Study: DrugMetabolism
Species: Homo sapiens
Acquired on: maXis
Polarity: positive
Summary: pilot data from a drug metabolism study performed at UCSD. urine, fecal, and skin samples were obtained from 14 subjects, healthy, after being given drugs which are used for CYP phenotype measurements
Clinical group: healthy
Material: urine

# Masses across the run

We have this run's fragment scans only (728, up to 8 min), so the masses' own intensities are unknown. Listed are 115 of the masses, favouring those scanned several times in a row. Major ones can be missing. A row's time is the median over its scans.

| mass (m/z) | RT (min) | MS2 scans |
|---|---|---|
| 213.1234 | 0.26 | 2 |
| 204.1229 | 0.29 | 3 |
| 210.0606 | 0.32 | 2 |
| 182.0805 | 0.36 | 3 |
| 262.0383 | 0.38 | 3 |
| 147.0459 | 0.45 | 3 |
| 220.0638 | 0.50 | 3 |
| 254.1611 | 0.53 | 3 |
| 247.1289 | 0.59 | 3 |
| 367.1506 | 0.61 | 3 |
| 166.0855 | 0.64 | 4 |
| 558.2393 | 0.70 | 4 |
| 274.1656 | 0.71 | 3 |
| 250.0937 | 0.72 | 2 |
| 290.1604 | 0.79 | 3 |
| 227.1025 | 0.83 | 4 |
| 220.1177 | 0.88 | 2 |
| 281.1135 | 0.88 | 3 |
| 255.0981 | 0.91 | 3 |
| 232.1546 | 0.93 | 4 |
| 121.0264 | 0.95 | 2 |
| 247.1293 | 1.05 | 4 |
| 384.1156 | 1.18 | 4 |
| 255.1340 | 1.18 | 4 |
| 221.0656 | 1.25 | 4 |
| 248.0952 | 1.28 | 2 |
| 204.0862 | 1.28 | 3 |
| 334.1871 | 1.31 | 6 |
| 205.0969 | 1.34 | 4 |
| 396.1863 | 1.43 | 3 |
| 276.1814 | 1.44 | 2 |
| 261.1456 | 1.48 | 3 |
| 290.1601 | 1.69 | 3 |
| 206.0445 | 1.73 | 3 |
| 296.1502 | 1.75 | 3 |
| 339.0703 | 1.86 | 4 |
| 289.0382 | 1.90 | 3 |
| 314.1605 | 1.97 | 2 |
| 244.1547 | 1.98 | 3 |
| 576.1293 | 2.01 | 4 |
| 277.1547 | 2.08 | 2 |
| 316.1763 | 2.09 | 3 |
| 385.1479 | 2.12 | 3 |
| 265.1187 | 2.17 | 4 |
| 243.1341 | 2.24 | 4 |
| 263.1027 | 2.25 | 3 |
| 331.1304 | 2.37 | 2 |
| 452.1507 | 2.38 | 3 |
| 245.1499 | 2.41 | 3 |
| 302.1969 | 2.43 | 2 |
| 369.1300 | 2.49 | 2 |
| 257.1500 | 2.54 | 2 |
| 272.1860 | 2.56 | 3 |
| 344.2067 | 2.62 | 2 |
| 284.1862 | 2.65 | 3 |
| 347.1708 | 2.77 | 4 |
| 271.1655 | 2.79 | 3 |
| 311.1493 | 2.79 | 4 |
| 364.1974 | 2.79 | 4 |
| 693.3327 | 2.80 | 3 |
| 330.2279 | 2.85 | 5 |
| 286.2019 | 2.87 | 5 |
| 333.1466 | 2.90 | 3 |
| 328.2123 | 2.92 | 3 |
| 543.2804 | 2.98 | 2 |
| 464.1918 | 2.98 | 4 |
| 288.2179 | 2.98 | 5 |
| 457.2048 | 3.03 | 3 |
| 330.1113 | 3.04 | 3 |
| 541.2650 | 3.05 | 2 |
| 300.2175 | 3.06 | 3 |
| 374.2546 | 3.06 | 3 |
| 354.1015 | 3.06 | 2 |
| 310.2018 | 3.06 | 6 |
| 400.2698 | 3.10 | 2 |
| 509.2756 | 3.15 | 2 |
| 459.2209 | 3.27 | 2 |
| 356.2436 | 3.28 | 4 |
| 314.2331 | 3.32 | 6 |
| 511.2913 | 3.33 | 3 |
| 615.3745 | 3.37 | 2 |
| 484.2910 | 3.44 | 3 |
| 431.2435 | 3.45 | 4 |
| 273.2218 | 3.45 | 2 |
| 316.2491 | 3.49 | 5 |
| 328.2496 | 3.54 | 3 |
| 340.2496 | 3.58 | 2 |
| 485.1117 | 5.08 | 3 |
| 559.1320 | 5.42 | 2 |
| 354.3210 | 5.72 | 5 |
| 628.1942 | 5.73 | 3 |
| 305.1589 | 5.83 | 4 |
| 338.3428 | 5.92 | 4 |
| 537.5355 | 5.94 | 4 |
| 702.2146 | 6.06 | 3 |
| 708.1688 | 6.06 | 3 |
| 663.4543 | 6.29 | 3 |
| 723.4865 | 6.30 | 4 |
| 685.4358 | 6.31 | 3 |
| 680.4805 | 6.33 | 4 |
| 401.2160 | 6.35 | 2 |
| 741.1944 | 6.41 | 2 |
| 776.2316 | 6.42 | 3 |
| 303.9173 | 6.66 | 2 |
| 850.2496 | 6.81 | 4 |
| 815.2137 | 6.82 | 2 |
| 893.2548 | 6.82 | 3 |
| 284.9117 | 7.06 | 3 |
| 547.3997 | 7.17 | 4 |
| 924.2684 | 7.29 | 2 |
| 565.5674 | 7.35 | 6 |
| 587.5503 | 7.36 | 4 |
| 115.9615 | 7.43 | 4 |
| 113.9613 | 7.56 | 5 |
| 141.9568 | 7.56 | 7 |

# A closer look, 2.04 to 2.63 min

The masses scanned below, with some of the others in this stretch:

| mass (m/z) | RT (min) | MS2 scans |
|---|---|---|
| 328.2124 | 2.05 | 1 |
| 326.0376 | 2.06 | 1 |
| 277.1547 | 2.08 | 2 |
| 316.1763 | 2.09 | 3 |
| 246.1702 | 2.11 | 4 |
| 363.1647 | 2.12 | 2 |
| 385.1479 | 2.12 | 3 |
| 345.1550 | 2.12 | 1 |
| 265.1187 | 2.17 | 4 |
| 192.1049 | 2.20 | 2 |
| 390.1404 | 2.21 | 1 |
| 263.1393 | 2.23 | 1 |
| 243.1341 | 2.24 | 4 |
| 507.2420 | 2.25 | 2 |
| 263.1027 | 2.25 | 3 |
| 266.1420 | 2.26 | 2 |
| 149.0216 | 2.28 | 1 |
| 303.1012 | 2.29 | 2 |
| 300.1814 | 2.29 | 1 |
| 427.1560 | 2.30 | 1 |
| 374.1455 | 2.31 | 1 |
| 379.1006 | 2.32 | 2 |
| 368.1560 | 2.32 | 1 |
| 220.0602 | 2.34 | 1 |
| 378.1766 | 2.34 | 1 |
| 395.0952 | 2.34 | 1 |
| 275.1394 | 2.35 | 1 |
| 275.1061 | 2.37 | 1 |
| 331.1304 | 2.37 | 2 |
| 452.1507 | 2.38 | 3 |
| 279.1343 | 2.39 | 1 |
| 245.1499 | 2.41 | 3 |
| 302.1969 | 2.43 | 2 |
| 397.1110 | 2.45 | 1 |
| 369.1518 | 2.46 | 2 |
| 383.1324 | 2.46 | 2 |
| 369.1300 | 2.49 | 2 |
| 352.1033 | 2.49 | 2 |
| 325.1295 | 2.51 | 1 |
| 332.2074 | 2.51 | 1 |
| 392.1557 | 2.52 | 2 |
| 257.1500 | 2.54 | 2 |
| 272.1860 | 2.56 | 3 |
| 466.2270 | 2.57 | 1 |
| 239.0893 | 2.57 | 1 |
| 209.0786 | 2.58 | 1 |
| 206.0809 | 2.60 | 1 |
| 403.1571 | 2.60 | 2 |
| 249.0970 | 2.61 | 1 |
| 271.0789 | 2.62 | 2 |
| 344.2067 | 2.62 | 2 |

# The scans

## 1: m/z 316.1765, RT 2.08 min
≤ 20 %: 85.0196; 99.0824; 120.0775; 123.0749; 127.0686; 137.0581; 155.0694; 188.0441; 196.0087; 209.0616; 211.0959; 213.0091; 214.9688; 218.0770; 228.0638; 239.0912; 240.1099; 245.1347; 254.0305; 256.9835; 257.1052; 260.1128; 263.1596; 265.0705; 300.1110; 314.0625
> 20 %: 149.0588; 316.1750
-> [M+NH4]+ of C15H22O6; best candidate, uncertain: 2-[2-[2-(2-hydroxyethoxy)ethoxy]ethoxy]ethyl benzoate, O=C(OCCOCCOCCOCCO)c1ccccc1. A better scan would help confirm this. (p = 0.65).
Fragment ions: 316.1750 = precursor; 260.1128 = C11H18NO6+; 245.1347 = C12H21O5+; 239.0912 = C12H15O5+; 211.0959 = C11H15O4+; 155.0694 = C8H11O3+; 149.0588 = C9H9O2+; 137.0581 = C8H9O2+
Structure candidates for C15H22O6 [M+NH4]+, most likely first: 2-[2-[2-(2-hydroxyethoxy)ethoxy]ethoxy]ethyl benzoate, O=C(OCCOCCOCCOCCO)c1ccccc1: 0.65; none of these: 0.35

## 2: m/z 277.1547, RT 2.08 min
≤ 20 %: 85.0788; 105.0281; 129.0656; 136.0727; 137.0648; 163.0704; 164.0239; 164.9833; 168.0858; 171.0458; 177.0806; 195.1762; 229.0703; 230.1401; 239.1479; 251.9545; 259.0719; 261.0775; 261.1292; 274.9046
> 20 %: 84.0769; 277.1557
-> Ion formula probably C15H21N2O3+. A better scan would help confirm this.

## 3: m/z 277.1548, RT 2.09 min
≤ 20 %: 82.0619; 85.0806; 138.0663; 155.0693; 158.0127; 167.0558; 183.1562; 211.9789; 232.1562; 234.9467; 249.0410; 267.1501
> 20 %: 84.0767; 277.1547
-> Ion formula probably C15H21N2O3+.

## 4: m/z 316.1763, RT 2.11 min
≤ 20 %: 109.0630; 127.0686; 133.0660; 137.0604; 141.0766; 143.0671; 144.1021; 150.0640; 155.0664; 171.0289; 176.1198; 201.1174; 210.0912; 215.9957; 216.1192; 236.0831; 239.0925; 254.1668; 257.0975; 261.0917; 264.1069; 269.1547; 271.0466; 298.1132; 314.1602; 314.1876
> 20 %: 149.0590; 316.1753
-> [M+NH4]+ of C15H22O6; best candidate, uncertain: 2-[2-[2-(2-hydroxyethoxy)ethoxy]ethoxy]ethyl benzoate, O=C(OCCOCCOCCOCCO)c1ccccc1. A better scan would help confirm this. (p = 0.69).
Fragment ions: 316.1753 = precursor; 257.0975 = C12H17O6+; 216.1192 = C10H18NO4+; 171.0289 = C7H7O5+; 149.0590 = C9H9O2+; 109.0630 = C7H9O+
Structure candidates for C15H22O6 [M+NH4]+, most likely first: 2-[2-[2-(2-hydroxyethoxy)ethoxy]ethoxy]ethyl benzoate, O=C(OCCOCCOCCOCCO)c1ccccc1: 0.69; none of these: 0.31

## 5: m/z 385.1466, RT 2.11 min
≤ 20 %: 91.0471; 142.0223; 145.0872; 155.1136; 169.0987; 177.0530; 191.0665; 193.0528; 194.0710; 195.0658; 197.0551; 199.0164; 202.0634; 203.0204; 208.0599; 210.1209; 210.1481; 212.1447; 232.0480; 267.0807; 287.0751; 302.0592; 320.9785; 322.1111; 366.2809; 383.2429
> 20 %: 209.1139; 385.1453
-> Ion formula probably C16H26NaO9+. This ion alone may not settle the call. (p = 0.72).
Fragment ions: 385.1453 = precursor; 287.0751 = C12H15O8+; 209.1139 = C10H18NaO3+; 195.0658 = C10H11O4+; 191.0665 = C9H12NaO3+; 177.0530 = C10H9O3+

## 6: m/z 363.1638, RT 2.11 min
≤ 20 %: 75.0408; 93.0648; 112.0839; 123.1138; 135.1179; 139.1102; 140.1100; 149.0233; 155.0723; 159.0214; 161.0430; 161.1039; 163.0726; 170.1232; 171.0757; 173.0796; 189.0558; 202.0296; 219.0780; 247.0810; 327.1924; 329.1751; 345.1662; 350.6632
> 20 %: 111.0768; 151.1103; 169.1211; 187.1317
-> Ion formula probably C16H27O9+. (p = 0.73).
Fragment ions: 247.0810 = C10H15O7+; 187.1317 = C10H19O3+; 173.0796 = C8H13O4+; 169.1211 = C10H17O2+; 163.0726 = C10H11O2+; 161.0430 = C6H9O5+; 151.1103 = C10H15O+; 149.0233 = C8H5O3+; 139.1102 = C9H15O+

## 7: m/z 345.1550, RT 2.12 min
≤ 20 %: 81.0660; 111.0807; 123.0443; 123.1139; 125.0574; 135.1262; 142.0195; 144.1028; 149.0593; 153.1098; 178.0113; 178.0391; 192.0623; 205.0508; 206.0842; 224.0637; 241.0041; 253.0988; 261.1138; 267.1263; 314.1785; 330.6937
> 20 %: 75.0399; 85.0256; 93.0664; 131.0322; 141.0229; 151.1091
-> Ion formula probably C16H25O8+.

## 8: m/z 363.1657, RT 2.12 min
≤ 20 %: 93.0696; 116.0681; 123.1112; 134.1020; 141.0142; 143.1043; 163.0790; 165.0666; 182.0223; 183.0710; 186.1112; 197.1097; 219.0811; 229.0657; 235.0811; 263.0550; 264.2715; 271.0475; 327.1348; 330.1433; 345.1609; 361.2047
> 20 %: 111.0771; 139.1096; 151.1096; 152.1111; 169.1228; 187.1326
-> Ion formula probably C16H27O9+. (p = 0.61).
Fragment ions: 235.0811 = C9H15O7+; 187.1326 = C10H19O3+; 169.1228 = C10H17O2+; 151.1096 = C10H15O+; 143.1043 = C8H15O2+; 139.1096 = C9H15O+; 93.0696 = C7H9+

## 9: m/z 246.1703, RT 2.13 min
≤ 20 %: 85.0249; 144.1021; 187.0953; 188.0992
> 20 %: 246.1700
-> The ion is C12H24NO4+. A better scan would help confirm this.

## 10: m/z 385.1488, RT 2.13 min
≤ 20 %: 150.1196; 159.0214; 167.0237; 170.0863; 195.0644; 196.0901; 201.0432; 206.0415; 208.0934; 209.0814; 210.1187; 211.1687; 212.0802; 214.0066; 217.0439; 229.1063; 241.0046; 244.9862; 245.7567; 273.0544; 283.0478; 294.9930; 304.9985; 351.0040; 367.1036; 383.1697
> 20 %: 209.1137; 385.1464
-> Ion formula probably C16H26NaO9+. This ion alone may not settle the call. (p = 0.72).
Fragment ions: 385.1464 = precursor; 273.0544 = C9H14NaO8+; 244.9862 = C6H6NaO9+; 229.1063 = C11H17O5+; 211.1687 = C13H23O2+; 209.1137 = C10H18NaO3+; 209.0814 = C11H13O4+; 195.0644 = C10H11O4+

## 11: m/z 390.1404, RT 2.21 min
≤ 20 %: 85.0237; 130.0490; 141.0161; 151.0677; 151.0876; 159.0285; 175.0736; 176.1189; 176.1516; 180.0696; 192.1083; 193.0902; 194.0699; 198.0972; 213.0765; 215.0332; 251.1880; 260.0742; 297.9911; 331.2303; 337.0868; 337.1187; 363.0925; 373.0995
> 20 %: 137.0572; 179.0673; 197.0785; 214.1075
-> The ion is C16H24NO10+. (p = 0.91).
Fragment ions: 337.0868 = C16H17O8+; 260.0742 = C10H14NO7+; 214.1075 = C10H16NO4+; 198.0972 = C6H16NO6+; 197.0785 = C10H13O4+; 179.0673 = C10H11O3+; 175.0736 = C11H11O2+; 159.0285 = C6H7O5+; 141.0161 = C6H5O4+; 137.0572 = C8H9O2+

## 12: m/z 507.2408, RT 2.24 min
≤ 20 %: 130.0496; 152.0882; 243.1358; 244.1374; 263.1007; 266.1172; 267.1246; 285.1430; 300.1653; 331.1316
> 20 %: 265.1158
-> Ion formula probably C22H36N4NaO8+. A better scan would help confirm this. (p = 0.77).
Fragment ions: 130.0496 = C5H8NO3+

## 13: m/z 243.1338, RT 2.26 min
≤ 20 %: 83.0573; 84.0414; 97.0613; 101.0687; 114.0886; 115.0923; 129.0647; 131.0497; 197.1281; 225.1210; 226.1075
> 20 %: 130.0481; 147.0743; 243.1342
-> C11H19N2O4+; most likely C11H18N2O4 as [M+H]+. No structure assigned. (p = 0.97). Likely class: Carboxylic acids and derivatives.
Fragment ions: 243.1342 = precursor; 226.1075 = C11H16NO4+; 225.1210 = C11H17N2O3+; 197.1281 = C10H17N2O2+; 147.0743 = C5H11N2O3+; 130.0481 = C5H8NO3+; 129.0647 = C5H9N2O2+

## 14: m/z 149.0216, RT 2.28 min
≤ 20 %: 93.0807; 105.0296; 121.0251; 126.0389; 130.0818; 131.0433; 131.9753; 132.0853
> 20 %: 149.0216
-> Ion formula probably C6H6NaO3+. A better scan would help confirm this.

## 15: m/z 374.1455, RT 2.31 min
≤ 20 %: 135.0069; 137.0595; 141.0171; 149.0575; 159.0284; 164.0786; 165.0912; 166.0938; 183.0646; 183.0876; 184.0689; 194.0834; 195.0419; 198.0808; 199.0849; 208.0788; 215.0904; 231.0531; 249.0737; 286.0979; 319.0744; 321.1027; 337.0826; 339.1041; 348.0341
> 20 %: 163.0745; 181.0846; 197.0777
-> Unassigned.

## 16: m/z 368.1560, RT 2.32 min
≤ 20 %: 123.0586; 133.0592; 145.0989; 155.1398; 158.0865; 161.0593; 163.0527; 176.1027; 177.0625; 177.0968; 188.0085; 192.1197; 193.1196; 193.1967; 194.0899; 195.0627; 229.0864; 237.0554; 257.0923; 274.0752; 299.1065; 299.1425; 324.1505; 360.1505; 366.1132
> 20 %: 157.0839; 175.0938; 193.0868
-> Unknown.

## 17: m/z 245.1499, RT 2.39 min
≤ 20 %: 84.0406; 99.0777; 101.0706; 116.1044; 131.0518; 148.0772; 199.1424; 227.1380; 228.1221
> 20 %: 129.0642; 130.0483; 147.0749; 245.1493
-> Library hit: CCCCCC(=O)NC(CCC(N)=O)C(=O)O; C11H20N2O4; [M+H]+.
Fragment ions: 245.1493 = precursor; 228.1221 = C11H18NO4+; 227.1380 = C11H19N2O3+; 199.1424 = C10H19N2O2+; 147.0749 = C5H11N2O3+ (piece *NC(CCC(N)=O)C(=O)O); 130.0483 = C5H8NO3+ (piece *C(CCC(N)=O)C(=O)O); 129.0642 = C5H9N2O2+; 101.0706 = C4H9N2O+

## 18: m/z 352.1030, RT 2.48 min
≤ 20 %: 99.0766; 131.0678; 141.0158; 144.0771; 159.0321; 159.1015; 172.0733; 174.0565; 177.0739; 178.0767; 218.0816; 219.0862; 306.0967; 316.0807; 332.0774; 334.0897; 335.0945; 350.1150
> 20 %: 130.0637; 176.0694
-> Ion formula probably C16H18NO8+. This ion alone may not settle the call. (p = 0.67).
Fragment ions: 334.0897 = C16H16NO7+; 316.0807 = C16H14NO6+; 306.0967 = C15H16NO6+; 218.0816 = C12H12NO3+; 176.0694 = C10H10NO2+; 172.0733 = C11H10NO+; 141.0158 = C6H5O4+; 130.0637 = C9H8N+

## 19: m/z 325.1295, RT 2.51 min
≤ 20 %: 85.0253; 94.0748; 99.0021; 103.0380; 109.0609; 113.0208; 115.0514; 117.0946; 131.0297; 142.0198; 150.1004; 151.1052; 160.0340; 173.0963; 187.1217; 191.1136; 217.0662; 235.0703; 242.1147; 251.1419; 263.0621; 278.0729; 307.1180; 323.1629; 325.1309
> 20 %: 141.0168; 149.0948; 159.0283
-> Ion formula probably C16H21O7+. (p = 0.61). Likely class: Organooxygen compounds.
Fragment ions: 173.0963 = C12H13O+; 159.0283 = C6H7O5+; 149.0948 = C10H13O+; 141.0168 = C6H5O4+; 113.0208 = C5H5O3+

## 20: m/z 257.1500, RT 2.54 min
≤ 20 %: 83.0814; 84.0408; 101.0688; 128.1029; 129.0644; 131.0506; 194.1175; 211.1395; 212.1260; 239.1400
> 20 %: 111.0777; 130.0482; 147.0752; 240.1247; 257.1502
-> C12H21N2O4+; most likely C12H20N2O4 as [M+H]+. No structure assigned. (p = 0.73). Likely class: Carboxylic acids and derivatives.
Fragment ions: 257.1502 = precursor; 147.0752 = C5H11N2O3+; 130.0482 = C5H8NO3+; 129.0644 = C5H9N2O2+; 101.0688 = C4H9N2O+

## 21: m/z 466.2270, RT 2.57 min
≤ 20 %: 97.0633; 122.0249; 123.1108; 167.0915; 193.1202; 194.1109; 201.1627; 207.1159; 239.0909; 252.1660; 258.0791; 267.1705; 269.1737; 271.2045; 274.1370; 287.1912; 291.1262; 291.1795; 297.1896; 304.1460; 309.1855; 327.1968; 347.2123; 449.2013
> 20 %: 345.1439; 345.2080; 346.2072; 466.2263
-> Ion formula probably C24H36NO6S+. A better scan would help confirm this. (p = 0.67).
Fragment ions: 466.2263 = precursor; 345.2080 = C18H33O4S+; 327.1968 = C18H31O3S+; 291.1795 = C14H27O6+; 269.1737 = C15H25O4+; 267.1705 = C19H23O+; 258.0791 = C11H16NO4S+; 207.1159 = C16H15+; 201.1627 = C15H21+; 193.1202 = C12H17O2+; 167.0915 = C6H15O5+; 122.0249 = C3H8NO2S+; 97.0633 = C6H9O+

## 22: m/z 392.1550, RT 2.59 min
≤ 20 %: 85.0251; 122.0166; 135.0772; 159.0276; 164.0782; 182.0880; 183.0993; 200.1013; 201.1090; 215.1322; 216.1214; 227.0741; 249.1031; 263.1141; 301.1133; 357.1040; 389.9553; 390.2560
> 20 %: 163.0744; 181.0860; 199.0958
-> C16H26NO10+; most likely C16H22O10 as [M+NH4]+. No structure assigned. (p = 0.94).
Fragment ions: 216.1214 = C10H18NO4+; 201.1090 = C10H17O4+; 199.0958 = C10H15O4+; 181.0860 = C10H13O3+; 163.0744 = C10H11O2+; 159.0276 = C6H7O5+
Structure candidates for C16H22O10 [M+NH4]+, most likely first: CC(=CC1C(C(=O)OC2OC(C(=O)O)C(O)C(O)C2O)C1(C)C)C(=O)O: 0.13; none of these: 0.87

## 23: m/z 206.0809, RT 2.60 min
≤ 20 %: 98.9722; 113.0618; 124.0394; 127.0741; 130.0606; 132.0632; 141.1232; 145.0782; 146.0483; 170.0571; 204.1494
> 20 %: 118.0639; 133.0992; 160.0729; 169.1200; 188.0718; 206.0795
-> C11H12NO3+; most likely C11H11NO3 as [M+H]+. No structure assigned.

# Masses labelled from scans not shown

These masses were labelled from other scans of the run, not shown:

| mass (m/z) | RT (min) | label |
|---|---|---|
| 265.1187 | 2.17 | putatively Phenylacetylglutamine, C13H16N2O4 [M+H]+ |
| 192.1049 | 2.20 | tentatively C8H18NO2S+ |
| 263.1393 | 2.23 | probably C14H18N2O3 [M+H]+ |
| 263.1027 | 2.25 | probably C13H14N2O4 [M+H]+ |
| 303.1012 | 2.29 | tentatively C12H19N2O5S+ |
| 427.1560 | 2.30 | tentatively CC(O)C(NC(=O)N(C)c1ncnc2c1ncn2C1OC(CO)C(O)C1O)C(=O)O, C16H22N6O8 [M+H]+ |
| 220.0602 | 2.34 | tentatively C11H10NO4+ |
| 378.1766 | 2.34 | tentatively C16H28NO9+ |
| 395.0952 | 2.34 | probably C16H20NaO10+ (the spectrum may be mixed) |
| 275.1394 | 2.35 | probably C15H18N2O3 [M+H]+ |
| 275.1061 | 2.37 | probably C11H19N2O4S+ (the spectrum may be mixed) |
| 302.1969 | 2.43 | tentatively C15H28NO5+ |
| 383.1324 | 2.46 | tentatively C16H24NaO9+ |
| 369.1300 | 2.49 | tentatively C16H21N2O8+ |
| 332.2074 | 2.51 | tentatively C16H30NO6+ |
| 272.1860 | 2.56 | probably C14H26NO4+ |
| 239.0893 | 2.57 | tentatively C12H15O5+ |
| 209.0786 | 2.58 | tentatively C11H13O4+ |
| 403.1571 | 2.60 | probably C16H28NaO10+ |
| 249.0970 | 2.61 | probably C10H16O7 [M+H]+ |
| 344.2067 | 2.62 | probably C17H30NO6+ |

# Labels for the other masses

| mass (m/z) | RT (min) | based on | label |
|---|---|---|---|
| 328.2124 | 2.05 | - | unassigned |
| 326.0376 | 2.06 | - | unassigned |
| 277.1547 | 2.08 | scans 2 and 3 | tentatively C15H21N2O3+ |
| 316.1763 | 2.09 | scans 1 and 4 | tentatively 2-[2-[2-(2-hydroxyethoxy)ethoxy]ethoxy]ethyl benzoate, C15H22O6 [M+NH4]+, usually a lab contaminant |
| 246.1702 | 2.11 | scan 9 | probably C12H24NO4+ |
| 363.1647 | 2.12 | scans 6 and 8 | tentatively C16H27O9+ |
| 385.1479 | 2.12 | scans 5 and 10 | tentatively C16H26NaO9+ |
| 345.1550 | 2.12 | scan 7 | tentatively C16H25O8+ |
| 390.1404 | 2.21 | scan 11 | C16H24NO10+ |
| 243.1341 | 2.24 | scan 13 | probably C11H18N2O4 [M+H]+ |
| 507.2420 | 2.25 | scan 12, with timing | probably [2M+Na]+ of the molecule that gives 243.1341 (C11H18N2O4) |
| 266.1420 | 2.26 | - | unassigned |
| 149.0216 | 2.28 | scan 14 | tentatively C6H6NaO3+ |
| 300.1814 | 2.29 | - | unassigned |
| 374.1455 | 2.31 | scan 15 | unassigned |
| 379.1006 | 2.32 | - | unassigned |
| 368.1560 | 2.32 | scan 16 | unassigned |
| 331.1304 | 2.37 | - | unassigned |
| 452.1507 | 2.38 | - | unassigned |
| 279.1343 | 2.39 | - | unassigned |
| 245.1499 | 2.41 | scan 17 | putatively CCCCCC(=O)NC(CCC(N)=O)C(=O)O, C11H20N2O4 [M+H]+ |
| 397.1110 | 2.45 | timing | probably [M+Na]+ of the molecule that gives 392.1557 (C16H22O10) |
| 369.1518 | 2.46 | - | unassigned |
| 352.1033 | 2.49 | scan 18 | tentatively C16H18NO8+ |
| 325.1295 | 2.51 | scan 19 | tentatively C16H21O7+ |
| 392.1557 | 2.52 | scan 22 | probably C16H22O10 [M+NH4]+ |
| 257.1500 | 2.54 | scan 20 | probably C12H20N2O4 [M+H]+ |
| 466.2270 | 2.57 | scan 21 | tentatively C24H36NO6S+ |
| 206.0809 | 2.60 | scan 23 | probably C11H11NO3 [M+H]+ |
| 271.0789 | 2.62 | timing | probably [M+Na]+ of the molecule that gives 249.0970 (C10H16O7) |

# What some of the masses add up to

- At 2.24 min, 2 masses probably come from one molecule, C11H18N2O4: 243.1341 [M+H]+ and 507.2420 [2M+Na]+.
- At 2.52 min, 2 masses probably come from one molecule, C16H22O10: 392.1557 [M+NH4]+ and 397.1110 [M+Na]+.
- At 2.61 min, 2 masses probably come from one molecule, C10H16O7: 249.0970 [M+H]+ and 271.0789 [M+Na]+.